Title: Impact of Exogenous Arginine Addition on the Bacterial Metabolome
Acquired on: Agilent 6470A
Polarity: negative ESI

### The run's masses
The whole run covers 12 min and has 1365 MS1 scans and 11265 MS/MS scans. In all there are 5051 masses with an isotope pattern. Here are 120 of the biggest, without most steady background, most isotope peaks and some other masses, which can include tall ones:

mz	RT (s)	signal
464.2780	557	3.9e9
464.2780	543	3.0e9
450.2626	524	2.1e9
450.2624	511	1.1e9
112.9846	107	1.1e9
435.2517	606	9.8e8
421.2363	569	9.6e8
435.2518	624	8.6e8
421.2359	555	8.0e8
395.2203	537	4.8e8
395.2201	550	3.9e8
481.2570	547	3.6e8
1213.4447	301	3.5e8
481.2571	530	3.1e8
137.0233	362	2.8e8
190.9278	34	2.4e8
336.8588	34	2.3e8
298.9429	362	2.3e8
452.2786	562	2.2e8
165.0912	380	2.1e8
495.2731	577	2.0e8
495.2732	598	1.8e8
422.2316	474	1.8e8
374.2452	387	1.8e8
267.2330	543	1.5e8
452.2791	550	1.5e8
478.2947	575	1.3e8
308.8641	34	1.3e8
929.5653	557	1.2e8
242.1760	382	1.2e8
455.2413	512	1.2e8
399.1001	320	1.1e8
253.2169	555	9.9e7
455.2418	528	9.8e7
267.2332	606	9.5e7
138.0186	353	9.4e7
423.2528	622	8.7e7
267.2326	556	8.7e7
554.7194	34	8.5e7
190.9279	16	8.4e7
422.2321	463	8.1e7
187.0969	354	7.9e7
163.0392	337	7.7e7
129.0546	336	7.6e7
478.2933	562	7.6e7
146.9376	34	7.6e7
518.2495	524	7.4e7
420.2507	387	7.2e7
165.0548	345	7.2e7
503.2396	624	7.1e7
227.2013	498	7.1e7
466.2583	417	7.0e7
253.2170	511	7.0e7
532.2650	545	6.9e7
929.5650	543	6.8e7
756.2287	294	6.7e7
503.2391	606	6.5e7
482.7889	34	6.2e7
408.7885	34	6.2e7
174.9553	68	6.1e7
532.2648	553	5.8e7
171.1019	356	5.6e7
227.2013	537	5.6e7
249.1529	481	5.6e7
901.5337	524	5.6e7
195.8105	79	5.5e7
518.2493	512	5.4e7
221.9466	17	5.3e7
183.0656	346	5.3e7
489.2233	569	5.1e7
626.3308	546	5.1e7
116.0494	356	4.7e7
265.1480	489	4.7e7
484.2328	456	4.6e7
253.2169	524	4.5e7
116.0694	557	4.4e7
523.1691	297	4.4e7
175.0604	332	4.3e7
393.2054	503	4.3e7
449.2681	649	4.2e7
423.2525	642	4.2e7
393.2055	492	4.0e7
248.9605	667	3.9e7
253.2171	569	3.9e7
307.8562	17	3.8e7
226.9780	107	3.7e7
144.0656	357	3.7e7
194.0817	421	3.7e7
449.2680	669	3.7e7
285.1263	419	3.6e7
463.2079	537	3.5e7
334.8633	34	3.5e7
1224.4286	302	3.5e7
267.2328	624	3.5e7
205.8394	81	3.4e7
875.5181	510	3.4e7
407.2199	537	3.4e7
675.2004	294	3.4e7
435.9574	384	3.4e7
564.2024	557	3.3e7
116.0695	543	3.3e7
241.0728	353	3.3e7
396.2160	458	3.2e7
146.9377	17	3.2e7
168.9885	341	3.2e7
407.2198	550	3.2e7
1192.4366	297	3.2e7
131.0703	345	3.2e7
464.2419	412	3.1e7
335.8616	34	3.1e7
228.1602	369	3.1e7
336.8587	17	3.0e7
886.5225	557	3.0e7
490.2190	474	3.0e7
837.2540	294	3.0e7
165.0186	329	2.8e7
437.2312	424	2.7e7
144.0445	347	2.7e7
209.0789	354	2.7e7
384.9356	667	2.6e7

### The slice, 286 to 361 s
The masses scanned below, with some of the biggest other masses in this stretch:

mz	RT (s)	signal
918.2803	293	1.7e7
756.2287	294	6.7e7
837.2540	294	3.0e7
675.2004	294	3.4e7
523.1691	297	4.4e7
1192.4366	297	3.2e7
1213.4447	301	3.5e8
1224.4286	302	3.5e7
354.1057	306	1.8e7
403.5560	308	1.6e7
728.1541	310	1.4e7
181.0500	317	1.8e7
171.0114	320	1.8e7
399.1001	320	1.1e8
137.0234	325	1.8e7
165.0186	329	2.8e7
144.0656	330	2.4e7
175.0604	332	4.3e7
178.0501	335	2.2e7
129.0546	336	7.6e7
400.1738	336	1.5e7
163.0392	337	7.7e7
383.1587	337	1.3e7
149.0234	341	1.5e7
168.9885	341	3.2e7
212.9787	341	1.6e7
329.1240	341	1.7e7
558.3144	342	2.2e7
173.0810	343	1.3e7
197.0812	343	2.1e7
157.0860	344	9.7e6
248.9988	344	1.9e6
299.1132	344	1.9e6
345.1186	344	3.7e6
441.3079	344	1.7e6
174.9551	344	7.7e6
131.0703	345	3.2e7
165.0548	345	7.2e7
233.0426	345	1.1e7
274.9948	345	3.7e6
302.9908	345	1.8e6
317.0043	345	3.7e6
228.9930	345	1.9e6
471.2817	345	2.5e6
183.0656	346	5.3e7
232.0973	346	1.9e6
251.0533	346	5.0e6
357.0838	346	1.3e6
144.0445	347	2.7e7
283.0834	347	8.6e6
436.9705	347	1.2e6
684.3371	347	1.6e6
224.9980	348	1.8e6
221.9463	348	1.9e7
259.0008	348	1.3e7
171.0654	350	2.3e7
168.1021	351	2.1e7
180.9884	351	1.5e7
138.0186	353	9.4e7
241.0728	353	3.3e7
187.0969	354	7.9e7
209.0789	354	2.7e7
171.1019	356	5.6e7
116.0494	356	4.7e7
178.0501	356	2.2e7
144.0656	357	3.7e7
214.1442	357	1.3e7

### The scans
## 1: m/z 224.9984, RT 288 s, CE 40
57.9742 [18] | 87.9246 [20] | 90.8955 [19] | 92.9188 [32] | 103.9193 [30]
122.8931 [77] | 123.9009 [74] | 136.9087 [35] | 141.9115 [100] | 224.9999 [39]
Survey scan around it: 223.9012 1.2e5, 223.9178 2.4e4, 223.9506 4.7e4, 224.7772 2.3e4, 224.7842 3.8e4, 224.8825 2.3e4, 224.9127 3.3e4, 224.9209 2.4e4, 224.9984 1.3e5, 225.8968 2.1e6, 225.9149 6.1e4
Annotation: Reads as inorganic or metal-containing ion. The spectrum may be mixed.

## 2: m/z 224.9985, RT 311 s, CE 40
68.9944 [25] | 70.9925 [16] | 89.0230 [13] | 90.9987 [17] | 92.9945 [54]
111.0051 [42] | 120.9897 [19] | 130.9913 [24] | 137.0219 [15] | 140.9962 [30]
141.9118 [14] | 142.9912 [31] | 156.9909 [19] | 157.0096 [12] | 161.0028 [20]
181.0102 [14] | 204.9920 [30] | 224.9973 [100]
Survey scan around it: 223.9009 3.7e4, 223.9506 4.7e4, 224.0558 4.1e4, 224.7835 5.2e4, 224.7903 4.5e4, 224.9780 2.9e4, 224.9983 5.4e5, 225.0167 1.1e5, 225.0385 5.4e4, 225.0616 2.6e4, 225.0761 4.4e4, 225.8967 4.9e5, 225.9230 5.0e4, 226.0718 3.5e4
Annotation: The ion is C5H3F6O3-.
Annotated peaks:
  68.9944 = CF3-
  70.9925 = C3FO-
  90.9987 = C3HF2O-
  92.9945 = C3F3-
  111.0051 = C3H2F3O-
  120.9897 = C4F3O-
  130.9913 = C3F5- loss of C2H3FO3
  140.9962 = C4HF4O- loss of CH2F2O2
  142.9912 = C4F5- loss of CH3FO3
  156.9909 = C4HF4O2- loss of CH2F2O
  161.0028 = C4H2F5O- loss of CHFO2
  204.9920 = C5H2F5O3- loss of HF
  224.9973 = precursor

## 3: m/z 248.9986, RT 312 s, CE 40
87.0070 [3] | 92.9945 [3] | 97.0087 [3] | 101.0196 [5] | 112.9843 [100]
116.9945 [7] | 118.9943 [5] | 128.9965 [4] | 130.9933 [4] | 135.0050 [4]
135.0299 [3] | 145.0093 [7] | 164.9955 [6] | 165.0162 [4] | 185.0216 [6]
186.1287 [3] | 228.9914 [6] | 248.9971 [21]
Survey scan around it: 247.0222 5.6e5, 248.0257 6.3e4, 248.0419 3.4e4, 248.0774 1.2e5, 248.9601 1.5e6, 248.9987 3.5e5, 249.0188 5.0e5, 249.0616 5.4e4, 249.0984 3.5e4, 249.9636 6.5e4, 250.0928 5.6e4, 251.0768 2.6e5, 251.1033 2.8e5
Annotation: Tentative composition C7H3F6O3-. This scan alone may not settle the call. The spectrum may be mixed.
Annotated peaks:
  101.0196 = C5H3F2-
  112.9843 = C2F3O2-
  116.9945 = C5F3-
  164.9955 = C6HF4O- loss of CH2F2O2
  228.9914 = C7H2F5O3- loss of HF
  248.9971 = precursor

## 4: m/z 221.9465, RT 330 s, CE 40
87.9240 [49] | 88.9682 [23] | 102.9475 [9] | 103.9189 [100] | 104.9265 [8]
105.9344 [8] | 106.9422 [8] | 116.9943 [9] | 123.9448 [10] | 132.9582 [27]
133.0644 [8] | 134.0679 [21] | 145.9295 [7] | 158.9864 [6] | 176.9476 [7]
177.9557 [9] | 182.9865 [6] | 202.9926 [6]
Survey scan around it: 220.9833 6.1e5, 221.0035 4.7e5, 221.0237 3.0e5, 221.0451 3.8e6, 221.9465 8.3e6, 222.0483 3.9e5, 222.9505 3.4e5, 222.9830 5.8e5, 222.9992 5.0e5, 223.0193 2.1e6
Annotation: Reads as inorganic or metal-containing ion.

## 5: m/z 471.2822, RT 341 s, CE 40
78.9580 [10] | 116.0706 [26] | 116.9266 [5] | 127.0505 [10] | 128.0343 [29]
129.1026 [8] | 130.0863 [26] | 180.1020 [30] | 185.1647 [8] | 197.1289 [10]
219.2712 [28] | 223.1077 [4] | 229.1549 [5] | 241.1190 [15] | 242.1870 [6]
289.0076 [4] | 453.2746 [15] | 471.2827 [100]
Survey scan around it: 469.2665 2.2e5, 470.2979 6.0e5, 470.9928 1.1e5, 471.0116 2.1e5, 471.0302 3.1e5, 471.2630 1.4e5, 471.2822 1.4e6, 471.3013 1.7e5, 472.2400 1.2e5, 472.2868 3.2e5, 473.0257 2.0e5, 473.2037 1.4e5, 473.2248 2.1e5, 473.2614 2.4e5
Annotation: Likely formula C22H40N4O7 ([M-H]-, ion C22H39N4O7-).
Annotated peaks:
  116.0706 = C5H10NO2-
  127.0505 = C5H7N2O2-
  128.0343 = C5H6NO3-
  129.1026 = C6H13N2O-
  130.0863 = C6H12NO2-
  180.1020 = C10H14NO2-
  185.1647 = C10H21N2O-
  197.1289 = C10H17N2O2-
  223.1077 = C11H15N2O3-
  229.1549 = C11H21N2O3-
  241.1190 = C11H17N2O4-
  242.1870 = C12H24N3O2-
  471.2827 = precursor

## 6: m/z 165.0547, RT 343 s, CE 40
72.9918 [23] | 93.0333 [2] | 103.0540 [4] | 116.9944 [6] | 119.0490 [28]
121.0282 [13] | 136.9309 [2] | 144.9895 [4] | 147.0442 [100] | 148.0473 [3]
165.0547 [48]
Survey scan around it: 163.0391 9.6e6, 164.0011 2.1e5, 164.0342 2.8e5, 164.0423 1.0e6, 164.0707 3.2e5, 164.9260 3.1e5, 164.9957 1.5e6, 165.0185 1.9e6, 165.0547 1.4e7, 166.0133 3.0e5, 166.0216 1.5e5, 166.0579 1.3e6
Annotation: Putatively 3-phenyllactic acid (C9H10O3, [M-H]-): O=C(O)C(O)Cc1ccccc1 Alternative with the same formula: Tropic acid (O=C(O)C(CO)c1ccccc1). Compound class: Phenylpropanoids and polyketides > Phenylpropanoic acids.
Annotated peaks:
  72.9918 = C2HO3- loss of C7H8
  103.0540 = C8H7- loss of CH2O3
  119.0490 = C8H7O- loss of CH2O2
  147.0442 = C9H7O2- loss of H2O
  165.0547 = precursor

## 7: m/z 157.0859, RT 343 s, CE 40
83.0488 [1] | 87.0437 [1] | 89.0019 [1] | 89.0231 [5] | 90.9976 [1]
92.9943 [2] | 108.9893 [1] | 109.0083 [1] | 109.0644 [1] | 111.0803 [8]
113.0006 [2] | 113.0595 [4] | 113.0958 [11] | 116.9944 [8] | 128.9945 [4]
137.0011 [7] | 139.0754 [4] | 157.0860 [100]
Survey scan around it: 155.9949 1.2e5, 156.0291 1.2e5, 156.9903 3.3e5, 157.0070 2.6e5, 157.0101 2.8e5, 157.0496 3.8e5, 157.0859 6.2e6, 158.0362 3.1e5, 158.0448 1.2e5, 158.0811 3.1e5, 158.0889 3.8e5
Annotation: The ion is C8H13O3-.
Annotated peaks:
  83.0488 = C5H7O- loss of C3H6O2
  87.0437 = C4H7O2- loss of C4H6O
  89.0231 = C3H5O3- loss of C5H8
  109.0644 = C7H9O- loss of CH4O2
  111.0803 = C7H11O- loss of CH2O2
  113.0595 = C6H9O2- loss of C2H4O
  113.0958 = C7H13O- loss of CO2
  139.0754 = C8H11O2- loss of H2O
  157.0860 = precursor

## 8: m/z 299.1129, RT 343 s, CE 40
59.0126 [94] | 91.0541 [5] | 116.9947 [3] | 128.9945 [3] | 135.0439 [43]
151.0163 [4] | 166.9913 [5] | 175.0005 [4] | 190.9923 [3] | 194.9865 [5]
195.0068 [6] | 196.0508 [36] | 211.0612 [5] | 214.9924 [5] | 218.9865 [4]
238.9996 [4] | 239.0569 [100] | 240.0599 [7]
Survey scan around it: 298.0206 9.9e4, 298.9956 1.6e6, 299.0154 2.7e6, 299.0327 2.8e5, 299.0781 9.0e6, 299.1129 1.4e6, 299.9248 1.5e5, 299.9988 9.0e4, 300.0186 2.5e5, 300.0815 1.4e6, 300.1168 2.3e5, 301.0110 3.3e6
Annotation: The ion is C14H19O7-.
Annotated peaks:
  59.0126 = C2H3O2-
  91.0541 = C7H7-
  135.0439 = C8H7O2-
  211.0612 = C10H11O5- loss of C4H8O2
  239.0569 = C11H11O6- loss of C3H8O

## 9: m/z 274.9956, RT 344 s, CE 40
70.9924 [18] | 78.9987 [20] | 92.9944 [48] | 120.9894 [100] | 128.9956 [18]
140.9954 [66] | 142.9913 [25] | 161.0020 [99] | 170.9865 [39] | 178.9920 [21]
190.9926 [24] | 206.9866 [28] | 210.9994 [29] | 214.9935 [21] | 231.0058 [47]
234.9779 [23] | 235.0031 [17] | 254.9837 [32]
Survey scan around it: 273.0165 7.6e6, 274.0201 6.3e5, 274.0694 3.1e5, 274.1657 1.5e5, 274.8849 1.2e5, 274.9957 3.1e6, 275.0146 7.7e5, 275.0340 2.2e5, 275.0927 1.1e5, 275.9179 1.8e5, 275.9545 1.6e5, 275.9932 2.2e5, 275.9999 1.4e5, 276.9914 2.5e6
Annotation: Tentative composition C9H2F7O2-.
Annotated peaks:
  70.9924 = C3FO-
  92.9944 = C3F3-
  120.9894 = C4F3O-
  231.0058 = C8H2F7- loss of CO2

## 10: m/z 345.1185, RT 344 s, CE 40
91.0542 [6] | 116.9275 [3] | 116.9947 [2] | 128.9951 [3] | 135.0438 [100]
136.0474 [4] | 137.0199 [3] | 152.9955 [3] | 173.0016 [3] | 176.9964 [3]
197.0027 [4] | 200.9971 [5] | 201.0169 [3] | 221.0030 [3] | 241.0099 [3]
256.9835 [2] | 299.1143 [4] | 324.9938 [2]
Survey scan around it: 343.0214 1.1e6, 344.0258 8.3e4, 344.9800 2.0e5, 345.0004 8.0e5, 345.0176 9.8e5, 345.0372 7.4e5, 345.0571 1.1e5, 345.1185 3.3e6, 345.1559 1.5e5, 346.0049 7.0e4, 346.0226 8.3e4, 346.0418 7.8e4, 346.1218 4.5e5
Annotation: The ion is C15H21O9-.
Annotated peaks:
  91.0542 = C7H7-
  135.0438 = C8H7O2-
  299.1143 = C14H19O7- loss of CH2O2

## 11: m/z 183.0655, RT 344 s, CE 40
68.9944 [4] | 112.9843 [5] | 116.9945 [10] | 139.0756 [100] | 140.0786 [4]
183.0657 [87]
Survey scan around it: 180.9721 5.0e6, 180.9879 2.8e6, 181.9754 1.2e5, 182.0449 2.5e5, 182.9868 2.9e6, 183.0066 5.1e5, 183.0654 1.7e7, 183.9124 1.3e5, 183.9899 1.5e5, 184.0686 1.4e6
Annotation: The ion is C9H11O4-. This ion alone may not settle the call.
Annotated peaks:
  139.0756 = C8H11O2- loss of CO2
  183.0657 = precursor

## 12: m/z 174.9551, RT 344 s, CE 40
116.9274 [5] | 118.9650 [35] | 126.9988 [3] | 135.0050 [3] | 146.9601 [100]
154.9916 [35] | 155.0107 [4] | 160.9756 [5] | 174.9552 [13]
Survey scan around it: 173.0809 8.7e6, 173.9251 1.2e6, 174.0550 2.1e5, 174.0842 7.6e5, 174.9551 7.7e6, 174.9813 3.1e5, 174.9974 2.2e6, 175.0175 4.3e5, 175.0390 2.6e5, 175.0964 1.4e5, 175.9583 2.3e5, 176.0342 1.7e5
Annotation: Reads as inorganic or metal-containing ion.

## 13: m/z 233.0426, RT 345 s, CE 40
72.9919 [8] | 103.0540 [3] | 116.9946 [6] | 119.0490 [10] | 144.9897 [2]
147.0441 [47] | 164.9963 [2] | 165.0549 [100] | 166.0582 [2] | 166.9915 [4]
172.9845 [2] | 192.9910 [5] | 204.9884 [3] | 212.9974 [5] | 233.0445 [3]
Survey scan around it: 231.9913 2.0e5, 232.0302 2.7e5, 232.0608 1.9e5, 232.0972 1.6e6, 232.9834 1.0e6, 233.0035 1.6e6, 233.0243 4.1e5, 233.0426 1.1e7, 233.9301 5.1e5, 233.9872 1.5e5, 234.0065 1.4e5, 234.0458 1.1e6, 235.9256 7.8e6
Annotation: Comes out with scan 6, and together they fit one molecule, C9H10O3, as [M-H]- there and [M-H+HCOONa]- here. Likely 3-phenyllactic acid, O=C(O)C(O)Cc1ccccc1 (C9H10O3, [M-H+HCOONa]-). This ion alone may not settle the call.
Annotated peaks:
  72.9919 = C2HO3-
  119.0490 = C8H7O- (piece *C(O)Cc1ccccc1)
  147.0441 = C9H7O2- loss of CH3NaO3
  165.0549 = C9H9O3- loss of CHNaO2
  233.0445 = precursor

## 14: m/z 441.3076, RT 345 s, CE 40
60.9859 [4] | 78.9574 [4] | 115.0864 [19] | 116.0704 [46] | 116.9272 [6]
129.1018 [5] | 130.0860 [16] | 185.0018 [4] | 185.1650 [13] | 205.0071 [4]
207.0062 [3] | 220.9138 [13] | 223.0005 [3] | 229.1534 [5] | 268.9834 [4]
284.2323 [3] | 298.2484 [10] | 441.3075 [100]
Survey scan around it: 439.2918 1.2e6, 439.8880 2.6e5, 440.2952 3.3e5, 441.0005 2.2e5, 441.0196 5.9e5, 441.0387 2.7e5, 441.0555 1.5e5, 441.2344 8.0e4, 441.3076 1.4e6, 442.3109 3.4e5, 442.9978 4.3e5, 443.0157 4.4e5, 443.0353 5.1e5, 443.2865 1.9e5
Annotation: Likely formula C22H42N4O5 ([M-H]-, ion C22H41N4O5-).
Annotated peaks:
  115.0864 = C5H11N2O-
  116.0704 = C5H10NO2-
  129.1018 = C6H13N2O-
  130.0860 = C6H12NO2-
  185.1650 = C10H21N2O-
  229.1534 = C11H21N2O3-
  284.2323 = C15H30N3O2-
  298.2484 = C16H32N3O2-
  441.3075 = precursor

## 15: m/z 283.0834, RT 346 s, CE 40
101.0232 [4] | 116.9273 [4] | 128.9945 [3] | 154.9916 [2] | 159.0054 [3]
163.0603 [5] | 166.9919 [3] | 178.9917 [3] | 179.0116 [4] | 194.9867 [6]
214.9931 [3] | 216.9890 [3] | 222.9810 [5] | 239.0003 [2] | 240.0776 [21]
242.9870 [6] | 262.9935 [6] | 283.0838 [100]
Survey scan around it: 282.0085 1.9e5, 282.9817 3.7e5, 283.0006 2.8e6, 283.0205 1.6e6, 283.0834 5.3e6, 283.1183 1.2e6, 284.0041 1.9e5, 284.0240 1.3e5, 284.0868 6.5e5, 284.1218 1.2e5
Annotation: Likely formula C14H12N4O3 ([M-H]-, ion C14H11N4O3-). The spectrum may be mixed.

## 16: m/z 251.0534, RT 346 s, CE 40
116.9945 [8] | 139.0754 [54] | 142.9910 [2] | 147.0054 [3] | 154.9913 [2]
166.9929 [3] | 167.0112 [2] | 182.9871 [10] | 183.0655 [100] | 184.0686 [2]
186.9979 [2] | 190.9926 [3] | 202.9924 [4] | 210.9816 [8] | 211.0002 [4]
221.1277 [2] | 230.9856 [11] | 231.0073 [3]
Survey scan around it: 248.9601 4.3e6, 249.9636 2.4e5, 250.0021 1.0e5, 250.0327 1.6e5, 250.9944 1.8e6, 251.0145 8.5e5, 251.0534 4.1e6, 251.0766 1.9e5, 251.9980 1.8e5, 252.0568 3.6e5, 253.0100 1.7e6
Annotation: Likely formula C9H12O4 ([M-H+HCOONa]-, ion C10H12NaO6-). This ion alone may not settle the call.
Annotated peaks:
  139.0754 = C8H11O2-
  183.0655 = C9H11O4- loss of CHNaO2

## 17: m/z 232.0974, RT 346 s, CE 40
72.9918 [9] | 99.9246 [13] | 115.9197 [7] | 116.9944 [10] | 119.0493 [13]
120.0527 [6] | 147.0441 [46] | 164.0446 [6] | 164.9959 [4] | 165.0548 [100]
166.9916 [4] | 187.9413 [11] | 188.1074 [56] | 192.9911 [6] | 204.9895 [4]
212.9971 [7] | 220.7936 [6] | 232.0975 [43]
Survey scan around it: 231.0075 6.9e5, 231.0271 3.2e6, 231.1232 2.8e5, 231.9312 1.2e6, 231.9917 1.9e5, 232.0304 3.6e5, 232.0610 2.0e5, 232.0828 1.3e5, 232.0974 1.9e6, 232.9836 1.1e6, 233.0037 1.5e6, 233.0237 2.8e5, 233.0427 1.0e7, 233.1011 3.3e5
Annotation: Likely formula C13H15NO3 ([M-H]-, ion C13H14NO3-).
Annotated peaks:
  72.9918 = C2HO3-
  119.0493 = C8H7O-
  147.0441 = C9H7O2- loss of C4H7NO
  165.0548 = C9H9O3- loss of C4H5N
  188.1074 = C12H14NO- loss of CO2
  232.0975 = precursor

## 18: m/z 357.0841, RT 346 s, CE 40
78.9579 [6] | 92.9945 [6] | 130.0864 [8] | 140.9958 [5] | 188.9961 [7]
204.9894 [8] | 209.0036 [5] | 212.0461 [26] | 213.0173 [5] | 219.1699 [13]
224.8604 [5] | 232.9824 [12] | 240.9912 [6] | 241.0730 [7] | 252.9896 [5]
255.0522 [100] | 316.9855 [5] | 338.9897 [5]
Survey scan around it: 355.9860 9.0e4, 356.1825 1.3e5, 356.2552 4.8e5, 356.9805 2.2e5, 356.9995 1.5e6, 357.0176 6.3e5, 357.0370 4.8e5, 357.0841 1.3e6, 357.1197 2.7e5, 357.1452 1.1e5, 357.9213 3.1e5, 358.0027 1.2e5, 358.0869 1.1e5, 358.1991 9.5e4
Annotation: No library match. Candidate ion formulas, none certain: C14H18N2O7P- 0.41. The spectrum may be mixed.

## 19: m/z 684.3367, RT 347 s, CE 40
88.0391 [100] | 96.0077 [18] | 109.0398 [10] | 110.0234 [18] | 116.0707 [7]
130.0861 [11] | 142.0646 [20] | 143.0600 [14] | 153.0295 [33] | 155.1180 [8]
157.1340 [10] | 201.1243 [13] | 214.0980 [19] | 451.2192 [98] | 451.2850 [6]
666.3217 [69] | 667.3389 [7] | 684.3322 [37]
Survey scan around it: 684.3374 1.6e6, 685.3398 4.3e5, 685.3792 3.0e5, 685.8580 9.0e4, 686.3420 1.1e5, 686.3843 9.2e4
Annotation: Likely formula C27H49N5O8 ([M+CF3COO]-, ion C29H49F3N5O10-). This ion alone may not settle the call.
Annotated peaks:
  88.0391 = C3H6NO2-
  96.0077 = C4H2NO2-
  109.0398 = C5H5N2O-
  110.0234 = C5H4NO2-
  116.0707 = C5H10NO2-
  130.0861 = C6H12NO2-
  142.0646 = C10H8N-
  143.0600 = C9H7N2-
  153.0295 = C6H5N2O3-
  155.1180 = C8H15N2O-
  157.1340 = C8H17N2O-
  201.1243 = C9H17N2O3-

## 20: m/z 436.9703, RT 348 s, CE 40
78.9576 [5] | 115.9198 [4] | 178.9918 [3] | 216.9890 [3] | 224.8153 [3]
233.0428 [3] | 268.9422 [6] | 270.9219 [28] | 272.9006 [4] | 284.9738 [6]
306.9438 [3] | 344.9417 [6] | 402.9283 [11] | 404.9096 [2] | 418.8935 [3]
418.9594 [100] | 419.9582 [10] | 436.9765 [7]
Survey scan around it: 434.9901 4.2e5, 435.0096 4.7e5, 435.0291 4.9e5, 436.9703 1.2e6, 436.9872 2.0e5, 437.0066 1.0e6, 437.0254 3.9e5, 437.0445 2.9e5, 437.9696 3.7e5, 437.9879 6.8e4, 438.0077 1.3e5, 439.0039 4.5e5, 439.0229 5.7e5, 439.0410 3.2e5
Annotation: Reads as inorganic or metal-containing ion. The spectrum may be mixed.

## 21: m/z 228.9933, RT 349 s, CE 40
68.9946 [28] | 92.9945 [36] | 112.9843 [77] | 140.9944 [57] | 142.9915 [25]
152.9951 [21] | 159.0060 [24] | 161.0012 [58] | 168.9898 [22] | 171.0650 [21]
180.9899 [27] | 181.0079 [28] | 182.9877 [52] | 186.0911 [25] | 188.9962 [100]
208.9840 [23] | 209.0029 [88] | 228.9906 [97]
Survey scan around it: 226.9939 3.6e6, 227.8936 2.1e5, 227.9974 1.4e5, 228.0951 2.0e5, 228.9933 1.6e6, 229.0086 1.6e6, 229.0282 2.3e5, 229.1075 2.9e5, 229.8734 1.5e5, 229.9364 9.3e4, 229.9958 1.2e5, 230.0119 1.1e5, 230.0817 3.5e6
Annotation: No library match. No formula scored well. Neutral losses: CH2O2 to 182.9877. The spectrum may be mixed.

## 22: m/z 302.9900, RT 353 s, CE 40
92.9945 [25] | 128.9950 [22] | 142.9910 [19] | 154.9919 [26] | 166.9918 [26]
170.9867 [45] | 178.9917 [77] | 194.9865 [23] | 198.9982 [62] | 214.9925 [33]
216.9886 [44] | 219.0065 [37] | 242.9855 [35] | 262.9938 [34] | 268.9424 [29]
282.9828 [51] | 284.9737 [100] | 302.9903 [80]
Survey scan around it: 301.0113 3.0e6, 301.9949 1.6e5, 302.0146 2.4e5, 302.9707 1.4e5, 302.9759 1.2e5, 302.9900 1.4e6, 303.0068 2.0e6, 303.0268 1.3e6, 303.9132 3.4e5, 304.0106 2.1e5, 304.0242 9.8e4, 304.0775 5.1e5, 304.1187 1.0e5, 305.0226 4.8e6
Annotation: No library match. No formula scored well. Neutral losses: HF to 282.9828, C3H2O3 to 216.9886. The spectrum may be mixed.

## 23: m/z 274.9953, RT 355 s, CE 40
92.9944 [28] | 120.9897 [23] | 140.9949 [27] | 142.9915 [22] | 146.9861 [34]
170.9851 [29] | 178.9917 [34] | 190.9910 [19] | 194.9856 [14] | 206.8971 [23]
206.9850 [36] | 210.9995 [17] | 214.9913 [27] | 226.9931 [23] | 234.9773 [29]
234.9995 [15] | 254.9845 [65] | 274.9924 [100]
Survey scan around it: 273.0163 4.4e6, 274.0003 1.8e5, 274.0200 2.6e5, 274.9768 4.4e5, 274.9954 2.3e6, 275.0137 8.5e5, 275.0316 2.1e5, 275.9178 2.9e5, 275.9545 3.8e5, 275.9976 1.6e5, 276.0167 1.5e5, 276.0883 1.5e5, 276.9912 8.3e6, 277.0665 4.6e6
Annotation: Tentative composition C9H2F7O2-.
Annotated peaks:
  92.9944 = C3F3-
  120.9897 = C4F3O-
  190.9910 = C8F5- loss of CH2F2O2
  194.9856 = C7F5O- loss of C2H2F2O
  206.9850 = C8F5O- loss of CH2F2O
  214.9913 = C7HF6O- loss of C2HFO
  274.9924 = precursor

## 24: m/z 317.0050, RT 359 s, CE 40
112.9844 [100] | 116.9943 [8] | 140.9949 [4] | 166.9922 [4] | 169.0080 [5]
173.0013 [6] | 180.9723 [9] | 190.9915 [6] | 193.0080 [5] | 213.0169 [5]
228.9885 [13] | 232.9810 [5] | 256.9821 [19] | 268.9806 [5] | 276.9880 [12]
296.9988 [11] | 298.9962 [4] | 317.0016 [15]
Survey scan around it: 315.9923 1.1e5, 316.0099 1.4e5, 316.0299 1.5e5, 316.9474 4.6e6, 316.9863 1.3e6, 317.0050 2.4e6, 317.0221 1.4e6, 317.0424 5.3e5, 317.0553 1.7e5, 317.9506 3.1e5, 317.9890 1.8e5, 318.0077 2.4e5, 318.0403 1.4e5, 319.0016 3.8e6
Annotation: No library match. No formula scored well. The spectrum may be mixed.

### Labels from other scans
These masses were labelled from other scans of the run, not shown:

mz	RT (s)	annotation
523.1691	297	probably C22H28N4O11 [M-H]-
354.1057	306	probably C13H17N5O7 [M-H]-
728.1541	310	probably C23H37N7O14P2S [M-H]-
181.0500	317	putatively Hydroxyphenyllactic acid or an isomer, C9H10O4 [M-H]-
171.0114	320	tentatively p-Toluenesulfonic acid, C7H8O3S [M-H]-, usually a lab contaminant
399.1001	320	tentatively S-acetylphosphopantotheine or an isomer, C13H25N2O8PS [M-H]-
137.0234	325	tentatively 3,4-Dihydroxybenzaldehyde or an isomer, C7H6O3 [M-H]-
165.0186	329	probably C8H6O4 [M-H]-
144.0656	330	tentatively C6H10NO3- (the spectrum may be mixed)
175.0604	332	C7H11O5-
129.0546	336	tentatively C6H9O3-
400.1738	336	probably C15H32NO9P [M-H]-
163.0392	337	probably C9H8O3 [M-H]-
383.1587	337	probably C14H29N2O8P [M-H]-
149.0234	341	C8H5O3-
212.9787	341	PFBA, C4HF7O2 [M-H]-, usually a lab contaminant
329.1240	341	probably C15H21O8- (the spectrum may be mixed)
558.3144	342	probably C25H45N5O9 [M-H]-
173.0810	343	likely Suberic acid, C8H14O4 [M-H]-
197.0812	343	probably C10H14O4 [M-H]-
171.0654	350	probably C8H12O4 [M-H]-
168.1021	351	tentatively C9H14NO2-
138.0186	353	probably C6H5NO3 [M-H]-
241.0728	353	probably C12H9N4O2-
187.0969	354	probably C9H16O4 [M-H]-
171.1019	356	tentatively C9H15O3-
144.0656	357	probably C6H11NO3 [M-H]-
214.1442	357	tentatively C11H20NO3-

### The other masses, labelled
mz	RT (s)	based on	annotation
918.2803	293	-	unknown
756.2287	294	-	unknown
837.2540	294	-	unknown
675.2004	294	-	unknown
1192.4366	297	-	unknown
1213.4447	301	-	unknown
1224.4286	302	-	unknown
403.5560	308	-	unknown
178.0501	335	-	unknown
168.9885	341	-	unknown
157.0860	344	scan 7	C8H13O3-
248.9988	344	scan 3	tentatively C7H3F6O3- (the spectrum may be mixed)
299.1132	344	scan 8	C14H19O7-
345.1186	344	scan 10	C15H21O9-
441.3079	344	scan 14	probably C22H42N4O5 [M-H]-
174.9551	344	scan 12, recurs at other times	probably an inorganic or metal-containing ion (perhaps background, or a peak's tail)
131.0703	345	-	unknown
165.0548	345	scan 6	putatively 3-phenyllactic acid or an isomer, C9H10O3 [M-H]-
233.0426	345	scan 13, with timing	probably [M-H+HCOONa]- of the molecule that gives 165.0548 (putatively 3-phenyllactic acid or an isomer)
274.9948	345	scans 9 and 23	tentatively C9H2F7O2-
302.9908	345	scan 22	unknown
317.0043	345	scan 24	unknown
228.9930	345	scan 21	unknown
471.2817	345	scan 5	probably C22H40N4O7 [M-H]-
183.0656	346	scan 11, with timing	probably [M-H]- of the molecule that gives 251.0533 (C9H12O4)
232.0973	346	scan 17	probably C13H15NO3 [M-H]-
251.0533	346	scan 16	probably C9H12O4 [M-H+HCOONa]-
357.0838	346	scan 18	unknown
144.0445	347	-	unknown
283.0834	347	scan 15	probably C14H12N4O3 [M-H]- (the spectrum may be mixed)
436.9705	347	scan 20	probably an inorganic or metal-containing ion
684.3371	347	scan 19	probably C27H49N5O8 [M+CF3COO]-
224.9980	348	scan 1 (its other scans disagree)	probably an inorganic or metal-containing ion
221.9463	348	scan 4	probably an inorganic or metal-containing ion
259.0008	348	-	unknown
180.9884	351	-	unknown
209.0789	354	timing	probably [M+Na-2H]- of the molecule that gives 187.0969 (C9H16O4)
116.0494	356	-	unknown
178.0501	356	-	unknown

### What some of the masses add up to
- At 345 s, 2 masses probably come from one molecule, putatively 3-phenyllactic acid or an isomer (C9H10O3): 165.0548 [M-H]- and 233.0426 [M-H+HCOONa]-.
- At 346 s, 2 masses probably come from one molecule, C9H12O4: 251.0533 [M-H+HCOONa]- and 183.0656 [M-H]-.
- At 354 s, 2 masses probably come from one molecule, C9H16O4: 187.0969 [M-H]- and 209.0789 [M+Na-2H]-.